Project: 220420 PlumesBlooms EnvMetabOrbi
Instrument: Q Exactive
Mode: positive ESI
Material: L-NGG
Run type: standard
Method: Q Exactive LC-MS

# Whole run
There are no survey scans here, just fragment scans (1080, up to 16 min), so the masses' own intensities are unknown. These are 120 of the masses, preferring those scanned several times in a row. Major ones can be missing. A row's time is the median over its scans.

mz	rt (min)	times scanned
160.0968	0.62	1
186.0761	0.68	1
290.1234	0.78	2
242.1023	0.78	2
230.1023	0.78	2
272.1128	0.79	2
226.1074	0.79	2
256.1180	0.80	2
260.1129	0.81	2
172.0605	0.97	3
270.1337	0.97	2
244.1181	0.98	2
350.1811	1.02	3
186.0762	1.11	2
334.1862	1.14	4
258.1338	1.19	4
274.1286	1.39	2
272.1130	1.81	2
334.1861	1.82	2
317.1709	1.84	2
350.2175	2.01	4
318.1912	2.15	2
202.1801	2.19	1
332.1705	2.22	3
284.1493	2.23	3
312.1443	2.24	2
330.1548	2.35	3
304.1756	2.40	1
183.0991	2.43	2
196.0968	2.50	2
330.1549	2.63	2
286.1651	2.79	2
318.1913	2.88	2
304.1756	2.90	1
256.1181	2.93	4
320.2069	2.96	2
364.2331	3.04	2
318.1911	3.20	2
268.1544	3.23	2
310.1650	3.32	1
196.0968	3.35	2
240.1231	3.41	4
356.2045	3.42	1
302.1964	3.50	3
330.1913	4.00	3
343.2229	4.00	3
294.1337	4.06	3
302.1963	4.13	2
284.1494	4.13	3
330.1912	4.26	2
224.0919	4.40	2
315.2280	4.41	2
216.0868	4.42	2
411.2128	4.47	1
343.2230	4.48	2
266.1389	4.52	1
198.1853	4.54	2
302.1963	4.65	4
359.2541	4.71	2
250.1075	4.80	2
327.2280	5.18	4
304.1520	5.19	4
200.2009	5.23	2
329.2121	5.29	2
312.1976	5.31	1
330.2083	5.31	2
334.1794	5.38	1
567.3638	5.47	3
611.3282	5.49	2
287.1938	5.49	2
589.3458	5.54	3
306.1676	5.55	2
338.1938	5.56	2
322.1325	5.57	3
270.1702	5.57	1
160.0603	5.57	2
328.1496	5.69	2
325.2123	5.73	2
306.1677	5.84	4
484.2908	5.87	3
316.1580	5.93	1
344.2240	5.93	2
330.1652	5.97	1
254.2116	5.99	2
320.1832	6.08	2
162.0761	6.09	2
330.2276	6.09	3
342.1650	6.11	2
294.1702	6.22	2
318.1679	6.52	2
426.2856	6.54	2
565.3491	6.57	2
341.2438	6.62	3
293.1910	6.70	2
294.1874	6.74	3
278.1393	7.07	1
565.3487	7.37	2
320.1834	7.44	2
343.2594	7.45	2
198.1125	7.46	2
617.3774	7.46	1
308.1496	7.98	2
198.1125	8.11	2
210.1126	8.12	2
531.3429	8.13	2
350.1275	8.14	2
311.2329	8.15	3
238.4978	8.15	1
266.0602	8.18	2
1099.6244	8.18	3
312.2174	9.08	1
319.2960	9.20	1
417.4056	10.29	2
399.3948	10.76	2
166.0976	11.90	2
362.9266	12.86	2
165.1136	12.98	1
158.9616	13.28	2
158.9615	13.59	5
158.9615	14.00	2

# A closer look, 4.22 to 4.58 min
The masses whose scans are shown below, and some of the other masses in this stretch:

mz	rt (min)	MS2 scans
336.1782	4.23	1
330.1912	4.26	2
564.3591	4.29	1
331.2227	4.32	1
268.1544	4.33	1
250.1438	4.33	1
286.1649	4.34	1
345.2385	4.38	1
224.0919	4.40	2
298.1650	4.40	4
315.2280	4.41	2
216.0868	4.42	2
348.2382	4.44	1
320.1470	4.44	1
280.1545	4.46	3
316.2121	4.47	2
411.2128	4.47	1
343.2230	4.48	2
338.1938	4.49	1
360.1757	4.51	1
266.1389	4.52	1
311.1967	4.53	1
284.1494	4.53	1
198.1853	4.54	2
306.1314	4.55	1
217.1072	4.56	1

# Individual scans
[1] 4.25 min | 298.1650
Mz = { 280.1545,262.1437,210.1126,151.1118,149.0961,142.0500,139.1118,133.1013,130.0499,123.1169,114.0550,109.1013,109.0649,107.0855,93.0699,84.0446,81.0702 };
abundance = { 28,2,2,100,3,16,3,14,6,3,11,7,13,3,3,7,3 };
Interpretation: Ion formula C15H24NO5+; adduct and structure open.
Peak assignments: 84.0446 = C4H6NO+; 109.0649 = C7H9O+ loss of C8H15NO4; 109.1013 = C8H13+ loss of C7H11NO5; 114.0550 = C5H8NO2+ loss of C10H16O3; 133.1013 = C10H13+ loss of C5H11NO5; 151.1118 = C10H15O+ loss of C5H9NO4; 280.1545 = C15H22NO4+ loss of H2O

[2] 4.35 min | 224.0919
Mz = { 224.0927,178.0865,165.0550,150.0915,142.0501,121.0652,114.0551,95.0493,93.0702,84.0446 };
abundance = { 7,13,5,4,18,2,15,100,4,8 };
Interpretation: Ion formula C11H14NO4+; adduct and structure open. Class: Carboxylic acids and derivatives.
Peak assignments: 84.0446 = C4H6NO+ loss of C7H8O3; 95.0493 = C6H7O+ loss of C5H7NO3; 114.0551 = C5H8NO2+ loss of C6H6O2; 165.0550 = C9H9O3+ loss of C2H5NO; 178.0865 = C10H12NO2+ loss of CH2O2; 224.0927 = C11H14NO4+ precursor

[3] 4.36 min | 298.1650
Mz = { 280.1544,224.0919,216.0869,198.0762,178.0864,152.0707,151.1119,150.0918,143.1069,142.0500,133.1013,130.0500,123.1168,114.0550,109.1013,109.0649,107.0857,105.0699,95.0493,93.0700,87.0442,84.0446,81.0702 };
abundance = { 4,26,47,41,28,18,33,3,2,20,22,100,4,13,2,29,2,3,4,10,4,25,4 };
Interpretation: Ion formula C15H24NO5+; adduct and structure open. Class: Carboxylic acids and derivatives.
Peak assignments: 84.0446 = C4H6NO+; 87.0442 = C4H7O2+; 93.0700 = C7H9+; 95.0493 = C6H7O+; 109.0649 = C7H9O+ loss of C8H15NO4; 114.0550 = C5H8NO2+ loss of C10H16O3; 123.1168 = C9H15+ loss of C6H9NO5; 133.1013 = C10H13+ loss of C5H11NO5; 151.1119 = C10H15O+ loss of C5H9NO4; 152.0707 = C8H10NO2+ loss of C7H14O3; 178.0864 = C10H12NO2+ loss of C5H12O3; 198.0762 = C9H12NO4+ loss of C6H12O; 216.0869 = C9H14NO5+ loss of C6H10; 224.0919 = C11H14NO4+ loss of C4H10O

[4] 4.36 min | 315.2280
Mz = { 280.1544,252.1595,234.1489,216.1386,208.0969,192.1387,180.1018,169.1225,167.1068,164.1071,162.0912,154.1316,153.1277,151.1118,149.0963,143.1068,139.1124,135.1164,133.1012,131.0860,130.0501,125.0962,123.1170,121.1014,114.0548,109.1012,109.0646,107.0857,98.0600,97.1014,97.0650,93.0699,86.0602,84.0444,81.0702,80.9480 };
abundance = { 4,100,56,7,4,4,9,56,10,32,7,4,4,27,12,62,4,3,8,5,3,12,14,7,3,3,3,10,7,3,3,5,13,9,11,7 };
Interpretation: Candidate ion formulas, none certain: C16H31N2O4+, score 0.73. Top candidate: [M+H]+ of C16H30N2O4. Assuming C16H31N2O4+: fragment formulas: 252.1595 C14H22NO3+, 234.1489 C14H20NO2+, 216.1386 C14H18NO+, 169.1225 C10H17O2+, 167.1068 C10H15O2+, 164.1071 C10H14NO+, 162.0912 C10H12NO+, 151.1118 C10H15O+, 149.0963 C10H13O+, 143.1068 C8H15O2+, 133.1012 C10H13+, 131.0860 C10H11+, 125.0962 C8H13O+, 123.1170 C9H15+, 121.1014 C9H13+, 107.0857 C8H11+, 98.0600 C5H8NO+, 93.0699 C7H9+, 86.0602 C4H8NO+, 84.0444 C4H6NO+, 81.0702 C6H9+. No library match.

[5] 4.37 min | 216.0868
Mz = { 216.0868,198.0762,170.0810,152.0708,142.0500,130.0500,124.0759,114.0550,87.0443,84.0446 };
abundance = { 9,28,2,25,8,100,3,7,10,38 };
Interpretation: Ion formula C9H14NO5+; adduct and structure open. Class: Carboxylic acids and derivatives.
Peak assignments: 84.0446 = C4H6NO+ loss of C5H8O4; 87.0443 = C4H7O2+ loss of C5H7NO3; 114.0550 = C5H8NO2+ loss of C4H6O3; 152.0708 = C8H10NO2+ loss of CH2O2 + H2O; 198.0762 = C9H12NO4+ loss of H2O; 216.0868 = C9H14NO5+ precursor

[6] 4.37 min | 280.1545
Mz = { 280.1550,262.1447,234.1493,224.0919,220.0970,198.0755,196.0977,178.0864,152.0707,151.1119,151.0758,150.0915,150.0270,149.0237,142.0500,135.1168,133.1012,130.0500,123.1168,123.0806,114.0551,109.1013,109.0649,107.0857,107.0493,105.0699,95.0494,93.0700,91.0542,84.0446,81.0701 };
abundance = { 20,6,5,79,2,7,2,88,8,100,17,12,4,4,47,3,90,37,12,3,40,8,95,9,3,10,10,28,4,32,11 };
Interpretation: Ion formula C15H22NO4+; adduct and structure open.
Peak assignments: 81.0701 = C6H9+ loss of C9H13NO4; 84.0446 = C4H6NO+ loss of C11H16O3; 93.0700 = C7H9+ loss of C8H13NO4; 95.0494 = C6H7O+ loss of C9H15NO3; 105.0699 = C8H9+ loss of C7H13NO4; 107.0857 = C8H11+ loss of C7H11NO4; 109.0649 = C7H9O+ loss of C8H13NO3; 109.1013 = C8H13+ loss of C7H9NO4; 114.0551 = C5H8NO2+ loss of C10H14O2; 123.1168 = C9H15+ loss of C6H7NO4; 133.1012 = C10H13+ loss of C5H9NO4; 150.0915 = C9H12NO+ loss of C6H10O3; 151.0758 = C9H11O2+ loss of C6H11NO2; 151.1119 = C10H15O+ loss of C5H7NO3; 152.0707 = C8H10NO2+ loss of C7H12O2; 178.0864 = C10H12NO2+ loss of C5H10O2; 198.0755 = C9H12NO4+ loss of C6H10; 224.0919 = C11H14NO4+ loss of C4H8; 234.1493 = C14H20NO2+ loss of CH2O2; 262.1447 = C15H20NO3+ loss of H2O; 280.1550 = C15H22NO4+ precursor

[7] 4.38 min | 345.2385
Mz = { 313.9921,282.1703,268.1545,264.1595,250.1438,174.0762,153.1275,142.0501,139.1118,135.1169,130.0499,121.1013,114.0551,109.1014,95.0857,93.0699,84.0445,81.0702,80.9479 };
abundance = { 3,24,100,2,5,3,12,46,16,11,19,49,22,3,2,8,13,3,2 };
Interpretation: Fragments with one fitting formula: 153.1275 C10H17O+, 139.1118 C9H15O+, 135.1169 C10H15+, 121.1013 C9H13+, 114.0551 C5H8NO2+, 93.0699 C7H9+, 84.0445 C4H6NO+. Formula: undetermined. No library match.

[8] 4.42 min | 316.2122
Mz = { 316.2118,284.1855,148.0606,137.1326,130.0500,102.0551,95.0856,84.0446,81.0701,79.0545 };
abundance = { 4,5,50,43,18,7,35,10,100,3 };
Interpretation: Ion C16H30NO5+, likely [M+H]+ of C16H29NO5; structure open. Class: Carboxylic acids and derivatives.
Candidates for C16H29NO5 [M+H]+, with the chance of each: COC(C)(C)CCCC(C)=CCNC(CCC(=O)O)C(=O)O (in silico), p=15%; something else, p=85%
Peak assignments: 81.0701 = C6H9+; 84.0446 = C4H6NO+; 95.0856 = C7H11+; 102.0551 = C4H8NO2+; 137.1326 = C10H17+ loss of C6H13NO5; 148.0606 = C5H10NO4+ loss of C11H20O; 284.1855 = C15H26NO4+ loss of CH4O; 316.2118 = C16H30NO5+ precursor

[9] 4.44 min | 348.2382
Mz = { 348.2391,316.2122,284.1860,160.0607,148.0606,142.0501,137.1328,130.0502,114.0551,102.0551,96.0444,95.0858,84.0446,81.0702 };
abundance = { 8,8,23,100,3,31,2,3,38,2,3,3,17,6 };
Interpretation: Best ion formula, uncertain: C17H34NO6+.
Peak assignments: 81.0702 = C6H9+; 84.0446 = C4H6NO+; 114.0551 = C5H8NO2+; 160.0607 = C6H10NO4+ loss of C11H24O2; 284.1860 = C15H26NO4+; 316.2122 = C16H30NO5+ loss of CH4O; 348.2391 = C17H34NO6+ precursor

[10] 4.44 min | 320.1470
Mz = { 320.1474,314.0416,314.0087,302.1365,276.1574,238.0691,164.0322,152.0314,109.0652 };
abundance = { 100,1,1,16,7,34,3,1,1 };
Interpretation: Ion C15H23NNaO5+, likely [M+Na]+ of C15H23NO5; structure open.
Peak assignments: 164.0322 = C6H7NNaO3+ loss of C9H16O2; 238.0691 = C9H13NNaO5+ loss of C6H10; 276.1574 = C14H23NNaO3+ loss of CO2; 302.1365 = C15H21NNaO4+ loss of H2O; 320.1474 = C15H23NNaO5+ precursor

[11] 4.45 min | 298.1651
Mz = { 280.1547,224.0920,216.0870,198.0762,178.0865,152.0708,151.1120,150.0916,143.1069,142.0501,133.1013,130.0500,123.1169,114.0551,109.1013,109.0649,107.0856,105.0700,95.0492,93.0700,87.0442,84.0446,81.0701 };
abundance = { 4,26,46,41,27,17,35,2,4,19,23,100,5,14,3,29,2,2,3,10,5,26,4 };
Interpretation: Ion formula C15H24NO5+; adduct and structure open. Class: Carboxylic acids and derivatives.
Peak assignments: 84.0446 = C4H6NO+; 87.0442 = C4H7O2+; 93.0700 = C7H9+; 109.0649 = C7H9O+ loss of C8H15NO4; 114.0551 = C5H8NO2+ loss of C10H16O3; 123.1169 = C9H15+ loss of C6H9NO5; 133.1013 = C10H13+ loss of C5H11NO5; 143.1069 = C8H15O2+ loss of C7H9NO3; 151.1120 = C10H15O+ loss of C5H9NO4; 152.0708 = C8H10NO2+ loss of C7H14O3; 178.0865 = C10H12NO2+ loss of C5H12O3; 198.0762 = C9H12NO4+ loss of C6H12O; 216.0870 = C9H14NO5+ loss of C6H10; 224.0920 = C11H14NO4+ loss of C4H10O

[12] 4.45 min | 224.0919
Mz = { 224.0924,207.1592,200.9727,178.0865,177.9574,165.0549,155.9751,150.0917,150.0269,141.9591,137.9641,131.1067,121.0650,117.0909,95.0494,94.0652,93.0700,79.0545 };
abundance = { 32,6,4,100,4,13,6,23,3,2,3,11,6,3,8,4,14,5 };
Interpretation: Ion formula C11H14NO4+; adduct and structure open.
Peak assignments: 79.0545 = C6H7+ loss of C5H7NO4; 93.0700 = C7H9+ loss of C4H5NO4; 94.0652 = C6H8N+ loss of C5H6O4; 95.0494 = C6H7O+ loss of C5H7NO3; 121.0650 = C8H9O+ loss of C3H5NO3; 150.0917 = C9H12NO+ loss of C2H2O3; 165.0549 = C9H9O3+ loss of C2H5NO; 178.0865 = C10H12NO2+ loss of CH2O2; 224.0924 = C11H14NO4+ precursor

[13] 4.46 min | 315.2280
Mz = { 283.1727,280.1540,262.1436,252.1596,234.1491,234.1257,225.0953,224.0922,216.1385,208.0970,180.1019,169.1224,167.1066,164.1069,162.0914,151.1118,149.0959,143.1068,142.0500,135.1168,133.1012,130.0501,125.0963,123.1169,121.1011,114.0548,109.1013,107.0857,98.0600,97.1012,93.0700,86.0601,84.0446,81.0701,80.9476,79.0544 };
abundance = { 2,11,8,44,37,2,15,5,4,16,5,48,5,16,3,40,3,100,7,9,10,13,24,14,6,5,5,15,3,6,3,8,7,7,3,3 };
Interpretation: Candidate ion formulas, none certain: C16H31N2O4+, score 0.52. Top candidate: [M+H]+ of C16H30N2O4. Assuming C16H31N2O4+: assigned product ions: 252.1596 C14H22NO3+, 234.1491 C14H20NO2+, 169.1224 C10H17O2+, 167.1066 C10H15O2+, 164.1069 C10H14NO+, 151.1118 C10H15O+, 143.1068 C8H15O2+, 135.1168 C10H15+, 133.1012 C10H13+, 125.0963 C8H13O+, 123.1169 C9H15+, 121.1011 C9H13+, 114.0548 C5H8NO2+, 109.1013 C8H13+, 107.0857 C8H11+, 97.1012 C7H13+, 86.0601 C4H8NO+, 84.0446 C4H6NO+, 81.0701 C6H9+. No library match.

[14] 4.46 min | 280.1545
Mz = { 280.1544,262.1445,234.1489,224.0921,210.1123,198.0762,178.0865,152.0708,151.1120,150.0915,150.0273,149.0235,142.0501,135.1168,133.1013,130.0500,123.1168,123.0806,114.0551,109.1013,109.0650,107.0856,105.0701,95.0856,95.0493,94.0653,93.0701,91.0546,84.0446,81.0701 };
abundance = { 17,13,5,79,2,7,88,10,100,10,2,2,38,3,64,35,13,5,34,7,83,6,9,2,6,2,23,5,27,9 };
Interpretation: Ion formula C15H22NO4+; adduct and structure open.
Peak assignments: 81.0701 = C6H9+ loss of C9H13NO4; 84.0446 = C4H6NO+ loss of C11H16O3; 91.0546 = C7H7+ loss of C8H15NO4; 93.0701 = C7H9+ loss of C8H13NO4; 95.0493 = C6H7O+ loss of C9H15NO3; 105.0701 = C8H9+ loss of C7H13NO4; 107.0856 = C8H11+ loss of C7H11NO4; 109.0650 = C7H9O+ loss of C8H13NO3; 109.1013 = C8H13+ loss of C7H9NO4; 114.0551 = C5H8NO2+ loss of C10H14O2; 123.0806 = C8H11O+ loss of C7H11NO3; 123.1168 = C9H15+ loss of C6H7NO4; 133.1013 = C10H13+ loss of C5H9NO4; 150.0915 = C9H12NO+ loss of C6H10O3; 151.1120 = C10H15O+ loss of C5H7NO3; 152.0708 = C8H10NO2+ loss of C7H12O2; 178.0865 = C10H12NO2+ loss of C5H10O2; 198.0762 = C9H12NO4+ loss of C6H10; 224.0921 = C11H14NO4+ loss of C4H8; 234.1489 = C14H20NO2+ loss of CH2O2; 262.1445 = C15H20NO3+ loss of H2O; 280.1544 = C15H22NO4+ precursor

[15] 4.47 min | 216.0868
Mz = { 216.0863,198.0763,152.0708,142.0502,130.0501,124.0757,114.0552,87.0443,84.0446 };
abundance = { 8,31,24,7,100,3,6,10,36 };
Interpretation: Ion formula C9H14NO5+; adduct and structure open. Class: Carboxylic acids and derivatives.
Peak assignments: 84.0446 = C4H6NO+ loss of C5H8O4; 87.0443 = C4H7O2+ loss of C5H7NO3; 114.0552 = C5H8NO2+ loss of C4H6O3; 152.0708 = C8H10NO2+ loss of CH2O2 + H2O; 198.0763 = C9H12NO4+ loss of H2O; 216.0863 = C9H14NO5+ precursor

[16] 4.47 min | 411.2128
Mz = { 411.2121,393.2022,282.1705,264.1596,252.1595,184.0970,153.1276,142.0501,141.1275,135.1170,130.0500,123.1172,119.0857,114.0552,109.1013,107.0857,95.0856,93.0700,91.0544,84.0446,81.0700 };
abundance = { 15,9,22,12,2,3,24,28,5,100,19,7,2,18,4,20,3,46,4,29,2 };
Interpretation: Best ion formula, uncertain: C20H31N2O7+.
Peak assignments: 84.0446 = C4H6NO+; 91.0544 = C7H7+; 93.0700 = C7H9+; 107.0857 = C8H11+; 109.1013 = C8H13+; 114.0552 = C5H8NO2+; 123.1172 = C9H15+; 135.1170 = C10H15+; 141.1275 = C9H17O+; 153.1276 = C10H17O+; 264.1596 = C15H22NO3+ loss of C5H9NO4; 282.1705 = C15H24NO4+ loss of C5H7NO3; 393.2022 = C20H29N2O6+ loss of H2O; 411.2121 = C20H31N2O7+ precursor

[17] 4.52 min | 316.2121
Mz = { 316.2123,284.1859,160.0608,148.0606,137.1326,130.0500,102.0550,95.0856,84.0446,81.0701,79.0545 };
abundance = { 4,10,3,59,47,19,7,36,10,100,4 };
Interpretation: Ion C16H30NO5+, likely [M+H]+ of C16H29NO5; structure open. Class: Carboxylic acids and derivatives.
Candidates for C16H29NO5 [M+H]+, with the chance of each: COC(C)(C)CCCC(C)=CCNC(CCC(=O)O)C(=O)O (in silico), p=15%; something else, p=85%
Peak assignments: 81.0701 = C6H9+; 84.0446 = C4H6NO+; 95.0856 = C7H11+; 102.0550 = C4H8NO2+; 137.1326 = C10H17+ loss of C6H13NO5; 148.0606 = C5H10NO4+ loss of C11H20O; 284.1859 = C15H26NO4+ loss of CH4O; 316.2123 = C16H30NO5+ precursor

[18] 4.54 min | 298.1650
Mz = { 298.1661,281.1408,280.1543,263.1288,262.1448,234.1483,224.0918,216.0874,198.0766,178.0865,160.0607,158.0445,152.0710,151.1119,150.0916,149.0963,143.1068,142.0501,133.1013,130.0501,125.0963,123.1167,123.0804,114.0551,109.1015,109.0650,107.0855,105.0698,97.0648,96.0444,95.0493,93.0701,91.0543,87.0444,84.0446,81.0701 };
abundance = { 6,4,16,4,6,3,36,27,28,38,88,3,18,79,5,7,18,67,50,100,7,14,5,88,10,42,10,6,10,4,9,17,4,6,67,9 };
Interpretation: Ion formula C15H24NO5+; adduct and structure open.
Peak assignments: 81.0701 = C6H9+; 84.0446 = C4H6NO+; 87.0444 = C4H7O2+; 93.0701 = C7H9+; 95.0493 = C6H7O+; 96.0444 = C5H6NO+; 97.0648 = C6H9O+; 105.0698 = C8H9+ loss of C7H15NO5; 107.0855 = C8H11+ loss of C7H13NO5; 109.0650 = C7H9O+ loss of C8H15NO4; 109.1015 = C8H13+ loss of C7H11NO5; 114.0551 = C5H8NO2+ loss of C10H16O3; 123.0804 = C8H11O+ loss of C7H13NO4; 123.1167 = C9H15+ loss of C6H9NO5; 125.0963 = C8H13O+ loss of C7H11NO4; 133.1013 = C10H13+ loss of C5H11NO5; 143.1068 = C8H15O2+ loss of C7H9NO3; 149.0963 = C10H13O+ loss of C5H11NO4; 150.0916 = C9H12NO+ loss of C6H12O4; 151.1119 = C10H15O+ loss of C5H9NO4; 152.0710 = C8H10NO2+ loss of C7H14O3; 160.0607 = C6H10NO4+ loss of C9H14O; 178.0865 = C10H12NO2+ loss of C5H12O3; 198.0766 = C9H12NO4+ loss of C6H12O; 216.0874 = C9H14NO5+ loss of C6H10; 224.0918 = C11H14NO4+ loss of C4H10O; 262.1448 = C15H20NO3+ loss of 2 H2O; 280.1543 = C15H22NO4+ loss of H2O; 298.1661 = C15H24NO5+ precursor

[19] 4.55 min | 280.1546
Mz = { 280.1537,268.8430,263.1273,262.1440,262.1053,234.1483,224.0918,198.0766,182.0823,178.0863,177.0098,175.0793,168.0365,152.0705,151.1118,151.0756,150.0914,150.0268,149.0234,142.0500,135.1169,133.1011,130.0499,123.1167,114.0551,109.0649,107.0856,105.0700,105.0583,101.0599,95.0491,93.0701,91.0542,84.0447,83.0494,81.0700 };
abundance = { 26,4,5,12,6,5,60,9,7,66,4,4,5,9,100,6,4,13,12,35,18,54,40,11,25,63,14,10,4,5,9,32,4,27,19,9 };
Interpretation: Ion formula C15H22NO4+; adduct and structure open.
Peak assignments: 81.0700 = C6H9+ loss of C9H13NO4; 83.0494 = C5H7O+ loss of C10H15NO3; 84.0447 = C4H6NO+ loss of C11H16O3; 91.0542 = C7H7+ loss of C8H15NO4; 93.0701 = C7H9+ loss of C8H13NO4; 95.0491 = C6H7O+ loss of C9H15NO3; 101.0599 = C5H9O2+ loss of C10H13NO2; 105.0700 = C8H9+ loss of C7H13NO4; 107.0856 = C8H11+ loss of C7H11NO4; 109.0649 = C7H9O+ loss of C8H13NO3; 114.0551 = C5H8NO2+ loss of C10H14O2; 123.1167 = C9H15+ loss of C6H7NO4; 133.1011 = C10H13+ loss of C5H9NO4; 135.1169 = C10H15+ loss of C5H7NO4; 149.0234 = C8H5O3+ loss of C7H17NO; 150.0914 = C9H12NO+ loss of C6H10O3; 151.0756 = C9H11O2+ loss of C6H11NO2; 151.1118 = C10H15O+ loss of C5H7NO3; 152.0705 = C8H10NO2+ loss of C7H12O2; 178.0863 = C10H12NO2+ loss of C5H10O2; 182.0823 = C9H12NO3+ loss of C6H10O; 198.0766 = C9H12NO4+ loss of C6H10; 224.0918 = C11H14NO4+ loss of C4H8; 234.1483 = C14H20NO2+ loss of CH2O2; 262.1440 = C15H20NO3+ loss of H2O; 263.1273 = C15H19O4+ loss of NH3; 280.1537 = C15H22NO4+ precursor

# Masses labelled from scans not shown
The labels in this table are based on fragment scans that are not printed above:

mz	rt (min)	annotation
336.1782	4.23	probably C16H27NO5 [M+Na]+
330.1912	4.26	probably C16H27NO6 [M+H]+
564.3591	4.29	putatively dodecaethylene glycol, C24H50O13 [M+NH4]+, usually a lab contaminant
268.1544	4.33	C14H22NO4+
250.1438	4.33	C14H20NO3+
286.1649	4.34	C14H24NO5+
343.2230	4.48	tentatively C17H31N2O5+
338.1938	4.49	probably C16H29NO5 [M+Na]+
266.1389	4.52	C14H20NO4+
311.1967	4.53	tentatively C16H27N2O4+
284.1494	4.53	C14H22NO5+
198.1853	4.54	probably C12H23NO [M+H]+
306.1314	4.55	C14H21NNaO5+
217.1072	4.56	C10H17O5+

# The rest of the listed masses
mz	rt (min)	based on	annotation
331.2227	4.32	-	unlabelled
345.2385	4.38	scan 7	unlabelled
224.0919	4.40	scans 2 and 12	C11H14NO4+
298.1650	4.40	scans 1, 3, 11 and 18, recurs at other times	C15H24NO5+ (perhaps background, or a peak's tail)
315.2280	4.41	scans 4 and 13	unlabelled
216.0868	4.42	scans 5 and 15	C9H14NO5+
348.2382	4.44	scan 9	tentatively C17H34NO6+
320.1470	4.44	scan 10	probably C15H23NO5 [M+Na]+
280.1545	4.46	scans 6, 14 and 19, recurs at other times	C15H22NO4+ (perhaps background, or a peak's tail)
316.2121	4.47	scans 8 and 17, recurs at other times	probably C16H29NO5 [M+H]+ (perhaps background, or a peak's tail)
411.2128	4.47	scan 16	tentatively C20H31N2O7+
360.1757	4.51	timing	probably [M+2Na-H]+ of the molecule that gives 338.1938 (C16H29NO5)

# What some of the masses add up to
- At 4.49 min, 2 masses probably come from one molecule, C16H29NO5: 338.1938 [M+Na]+ and 360.1757 [M+2Na-H]+.